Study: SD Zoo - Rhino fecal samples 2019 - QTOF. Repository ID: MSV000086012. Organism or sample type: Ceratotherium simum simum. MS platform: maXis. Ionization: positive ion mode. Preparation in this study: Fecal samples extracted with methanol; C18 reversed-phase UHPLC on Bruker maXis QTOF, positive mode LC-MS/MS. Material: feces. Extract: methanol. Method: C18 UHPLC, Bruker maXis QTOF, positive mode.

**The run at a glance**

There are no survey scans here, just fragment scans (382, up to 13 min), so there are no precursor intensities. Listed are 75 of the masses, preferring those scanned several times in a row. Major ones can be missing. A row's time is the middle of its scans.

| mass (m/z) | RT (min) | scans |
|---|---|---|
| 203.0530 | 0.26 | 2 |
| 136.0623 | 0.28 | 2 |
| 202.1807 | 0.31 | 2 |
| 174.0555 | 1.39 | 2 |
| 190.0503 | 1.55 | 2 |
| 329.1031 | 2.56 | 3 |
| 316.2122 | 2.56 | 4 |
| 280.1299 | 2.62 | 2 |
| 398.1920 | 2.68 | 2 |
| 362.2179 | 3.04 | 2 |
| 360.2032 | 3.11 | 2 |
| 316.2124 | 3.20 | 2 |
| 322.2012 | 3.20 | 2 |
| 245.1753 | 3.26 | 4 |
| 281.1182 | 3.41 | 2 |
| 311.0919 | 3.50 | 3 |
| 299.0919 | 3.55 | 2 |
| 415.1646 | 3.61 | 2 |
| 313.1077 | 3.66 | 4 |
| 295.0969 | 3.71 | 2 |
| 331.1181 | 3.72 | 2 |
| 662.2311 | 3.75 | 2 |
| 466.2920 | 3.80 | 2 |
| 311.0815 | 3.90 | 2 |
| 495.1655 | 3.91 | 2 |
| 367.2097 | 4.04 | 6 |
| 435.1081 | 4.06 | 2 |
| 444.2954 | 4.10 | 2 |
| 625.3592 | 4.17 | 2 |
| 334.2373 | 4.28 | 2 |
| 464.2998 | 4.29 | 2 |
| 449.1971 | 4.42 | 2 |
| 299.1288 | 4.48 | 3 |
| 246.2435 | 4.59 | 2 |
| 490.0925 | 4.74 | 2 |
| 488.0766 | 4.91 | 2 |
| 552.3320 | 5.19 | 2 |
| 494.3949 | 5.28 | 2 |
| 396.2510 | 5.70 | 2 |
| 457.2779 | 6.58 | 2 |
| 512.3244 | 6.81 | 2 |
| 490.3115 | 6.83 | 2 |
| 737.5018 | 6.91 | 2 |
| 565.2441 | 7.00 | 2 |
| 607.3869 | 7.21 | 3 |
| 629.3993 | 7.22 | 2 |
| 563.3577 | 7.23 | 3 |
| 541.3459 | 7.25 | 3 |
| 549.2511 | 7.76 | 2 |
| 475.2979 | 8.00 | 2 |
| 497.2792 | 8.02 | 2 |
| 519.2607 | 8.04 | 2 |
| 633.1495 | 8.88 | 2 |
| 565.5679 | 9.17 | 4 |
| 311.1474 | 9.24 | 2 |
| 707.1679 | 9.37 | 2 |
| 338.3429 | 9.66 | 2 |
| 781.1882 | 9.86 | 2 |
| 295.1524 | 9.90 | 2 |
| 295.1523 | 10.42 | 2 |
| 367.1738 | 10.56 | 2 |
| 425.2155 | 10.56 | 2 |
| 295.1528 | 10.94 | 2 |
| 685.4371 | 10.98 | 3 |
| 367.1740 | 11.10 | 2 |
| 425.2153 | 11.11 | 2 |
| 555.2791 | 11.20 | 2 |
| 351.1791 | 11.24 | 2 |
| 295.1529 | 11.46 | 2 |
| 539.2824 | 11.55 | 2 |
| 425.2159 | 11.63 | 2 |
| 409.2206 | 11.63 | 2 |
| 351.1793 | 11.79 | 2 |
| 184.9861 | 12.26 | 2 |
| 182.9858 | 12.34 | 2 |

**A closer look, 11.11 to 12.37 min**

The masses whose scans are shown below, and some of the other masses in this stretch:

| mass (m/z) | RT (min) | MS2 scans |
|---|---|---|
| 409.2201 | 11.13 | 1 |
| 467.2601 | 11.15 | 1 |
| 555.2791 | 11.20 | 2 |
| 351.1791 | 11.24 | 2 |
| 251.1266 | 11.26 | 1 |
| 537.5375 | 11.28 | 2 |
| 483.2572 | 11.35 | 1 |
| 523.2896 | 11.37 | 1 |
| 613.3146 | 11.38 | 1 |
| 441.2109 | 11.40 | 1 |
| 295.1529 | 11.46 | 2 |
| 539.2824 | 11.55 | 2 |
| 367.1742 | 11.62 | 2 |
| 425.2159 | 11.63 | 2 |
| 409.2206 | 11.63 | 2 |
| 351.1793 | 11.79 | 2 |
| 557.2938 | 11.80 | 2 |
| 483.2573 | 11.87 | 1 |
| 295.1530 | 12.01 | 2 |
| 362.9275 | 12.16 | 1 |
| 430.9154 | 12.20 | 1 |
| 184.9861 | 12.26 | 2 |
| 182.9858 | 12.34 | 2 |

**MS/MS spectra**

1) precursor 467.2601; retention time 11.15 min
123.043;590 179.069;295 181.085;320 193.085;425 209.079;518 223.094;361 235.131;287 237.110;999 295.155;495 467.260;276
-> Unknown.

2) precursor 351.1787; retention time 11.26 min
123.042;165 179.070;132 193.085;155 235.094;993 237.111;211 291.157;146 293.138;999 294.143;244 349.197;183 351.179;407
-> Ion C17H28NaO6+, likely [M+Na]+ of C17H28O6; structure open.
Annotated peaks:
  123.042 = C5H8NaO2+
  179.070 = C8H12NaO3+
  193.085 = C9H14NaO3+
  235.094 = C11H16NaO4+
  237.111 = C11H18NaO4+
  291.157 = C15H24NaO4+ loss of C2H4O2
  351.179 = C17H28NaO6+ (precursor)

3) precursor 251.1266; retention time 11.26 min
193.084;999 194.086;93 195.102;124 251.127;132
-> Ion C12H20NaO4+, likely [M+Na]+ of C12H20O4; structure open.
Annotated peaks:
  193.084 = C9H14NaO3+ loss of C3H6O
  195.102 = C11H15O3+
  251.127 = C12H20NaO4+ (precursor)

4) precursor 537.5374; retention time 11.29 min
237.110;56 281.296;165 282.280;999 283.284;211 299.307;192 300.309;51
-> Ion C34H69N2O2+, likely [M+H]+ of C34H68N2O2; structure open. This scan alone may not settle the call.
Annotated peaks:
  281.296 = C18H37N2+
  282.280 = C18H36NO+
  299.307 = C18H39N2O+
Chance of each structure for C34H68N2O2 [M+H]+:
  N-[2-(hexadecanoylamino)ethyl]hexadecanamide, CCCCCCCCCCCCCCCC(=O)NCCNC(=O)CCCCCCCCCCCCCCC 16%
  2-hexyl-N-[2-(2-hexyldecanoylamino)ethyl]decanamide, CCCCCCCCC(CCCCCC)C(=O)NCCNC(=O)C(CCCCCC)CCCCCCCC 3%
  something else 81%

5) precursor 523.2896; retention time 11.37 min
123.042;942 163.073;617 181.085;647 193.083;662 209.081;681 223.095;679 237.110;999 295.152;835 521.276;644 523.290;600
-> Tentative formulas, best first: C26H44NaO9+ 0.11.

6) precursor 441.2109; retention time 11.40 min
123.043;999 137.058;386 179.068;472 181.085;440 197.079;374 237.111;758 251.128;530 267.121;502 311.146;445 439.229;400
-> Ion C20H34NaO9+, likely [M+Na]+ of C20H34O9; structure open.
Annotated peaks:
  123.043 = C5H8NaO2+
  137.058 = C6H10NaO2+
  179.068 = C8H12NaO3+
  181.085 = C8H14NaO3+
  197.079 = C8H14NaO4+
  237.111 = C11H18NaO4+
  267.121 = C12H20NaO5+
  311.146 = C14H24NaO6+

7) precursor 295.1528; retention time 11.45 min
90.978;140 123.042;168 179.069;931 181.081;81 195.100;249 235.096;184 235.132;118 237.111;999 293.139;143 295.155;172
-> Ion formula probably C14H24NaO5+.
Annotated peaks:
  123.042 = C5H8NaO2+
  179.069 = C8H12NaO3+
  195.100 = C9H16NaO3+
  235.096 = C11H16NaO4+ loss of C3H8O
  235.132 = C12H20NaO3+ loss of C2H4O2
  237.111 = C11H18NaO4+ loss of C3H6O
  295.155 = C14H24NaO5+ (precursor)
Chance of each structure for C14H24O5 [M+Na]+:
  1,2-bis[(4S)-2,2-dimethyl-1,3-dioxolan-4-yl]but-3-en-2-ol, C=CC(O)(CC1COC(C)(C)O1)C1COC(C)(C)O1 16%
  something else 84%

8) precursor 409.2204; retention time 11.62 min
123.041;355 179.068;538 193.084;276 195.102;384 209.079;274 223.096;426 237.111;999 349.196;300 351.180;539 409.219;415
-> Ion formula probably C20H34NaO7+. This scan alone may not settle the call.
Annotated peaks:
  179.068 = C8H12NaO3+
  193.084 = C9H14NaO3+
  195.102 = C11H15O3+
  209.079 = C9H14NaO4+
  237.111 = C11H18NaO4+
  409.219 = C20H34NaO7+ (precursor)

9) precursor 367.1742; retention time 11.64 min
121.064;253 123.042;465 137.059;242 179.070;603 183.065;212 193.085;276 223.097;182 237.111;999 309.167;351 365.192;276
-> Ion C17H28NaO7+, likely [M+Na]+ of C17H28O7; structure open. This scan alone may not settle the call.
Annotated peaks:
  121.064 = C6H10NaO+
  123.042 = C5H8NaO2+
  179.070 = C8H12NaO3+
  183.065 = C9H11O4+
  193.085 = C9H14NaO3+
  223.097 = C12H15O4+
  237.111 = C11H18NaO4+
  309.167 = C15H26NaO5+ loss of C2H2O2

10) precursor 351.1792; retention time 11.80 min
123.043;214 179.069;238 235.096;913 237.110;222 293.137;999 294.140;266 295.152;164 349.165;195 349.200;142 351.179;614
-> Ion C17H28NaO6+, likely [M+Na]+ of C17H28O6; structure open.
Annotated peaks:
  123.043 = C5H8NaO2+
  179.069 = C8H12NaO3+
  235.096 = C11H16NaO4+
  237.110 = C11H18NaO4+
  293.137 = C14H22NaO5+ loss of C3H6O
  295.152 = C14H24NaO5+ loss of C3H4O
  351.179 = C17H28NaO6+ (precursor)

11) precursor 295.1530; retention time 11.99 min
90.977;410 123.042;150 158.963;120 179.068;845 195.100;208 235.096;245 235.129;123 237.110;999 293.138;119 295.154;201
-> Ion formula probably C14H24NaO5+.
Annotated peaks:
  123.042 = C5H8NaO2+
  179.068 = C8H12NaO3+
  195.100 = C9H16NaO3+
  235.096 = C11H16NaO4+ loss of C3H8O
  237.110 = C11H18NaO4+ loss of C3H6O
  295.154 = C14H24NaO5+ (precursor)
Chance of each structure for C14H24O5 [M+Na]+:
  1,2-bis[(4S)-2,2-dimethyl-1,3-dioxolan-4-yl]but-3-en-2-ol, C=CC(O)(CC1COC(C)(C)O1)C1COC(C)(C)O1 16%
  something else 84%

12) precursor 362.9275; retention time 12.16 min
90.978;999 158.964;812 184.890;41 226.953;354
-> Reads as salt cluster ion.

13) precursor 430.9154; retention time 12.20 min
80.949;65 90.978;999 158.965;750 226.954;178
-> Reads as salt cluster ion.

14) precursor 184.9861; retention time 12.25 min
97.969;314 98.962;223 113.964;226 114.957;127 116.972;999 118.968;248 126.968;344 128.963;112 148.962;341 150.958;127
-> Reads as inorganic or metal-containing ion.

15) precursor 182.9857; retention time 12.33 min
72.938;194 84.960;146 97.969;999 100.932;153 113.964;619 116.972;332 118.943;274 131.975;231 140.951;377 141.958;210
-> Reads as inorganic or metal-containing ion.

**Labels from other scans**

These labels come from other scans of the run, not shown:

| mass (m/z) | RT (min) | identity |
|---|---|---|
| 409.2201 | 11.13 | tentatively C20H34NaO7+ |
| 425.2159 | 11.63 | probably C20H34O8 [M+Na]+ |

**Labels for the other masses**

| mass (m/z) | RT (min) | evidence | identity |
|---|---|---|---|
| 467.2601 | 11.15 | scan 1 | unknown |
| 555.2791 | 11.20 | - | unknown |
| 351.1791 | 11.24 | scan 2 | probably C17H28O6 [M+Na]+ |
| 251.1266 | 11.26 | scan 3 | probably C12H20O4 [M+Na]+ |
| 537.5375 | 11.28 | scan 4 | probably C34H68N2O2 [M+H]+ |
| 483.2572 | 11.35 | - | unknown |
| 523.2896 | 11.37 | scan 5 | unknown |
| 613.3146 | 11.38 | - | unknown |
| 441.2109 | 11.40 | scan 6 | probably C20H34O9 [M+Na]+ |
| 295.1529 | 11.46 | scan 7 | tentatively C14H24NaO5+ |
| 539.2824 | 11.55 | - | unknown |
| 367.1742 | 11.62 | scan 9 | probably C17H28O7 [M+Na]+ |
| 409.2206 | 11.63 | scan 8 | tentatively C20H34NaO7+ |
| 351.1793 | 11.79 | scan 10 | probably C17H28O6 [M+Na]+ |
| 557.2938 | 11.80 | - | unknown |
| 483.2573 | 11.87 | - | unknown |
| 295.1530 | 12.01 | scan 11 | tentatively C14H24NaO5+ |
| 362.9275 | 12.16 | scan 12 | probably a salt cluster ion |
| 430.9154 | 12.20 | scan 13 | probably a salt cluster ion |
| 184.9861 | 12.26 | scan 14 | probably an inorganic or metal-containing ion |
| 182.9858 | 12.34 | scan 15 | probably an inorganic or metal-containing ion |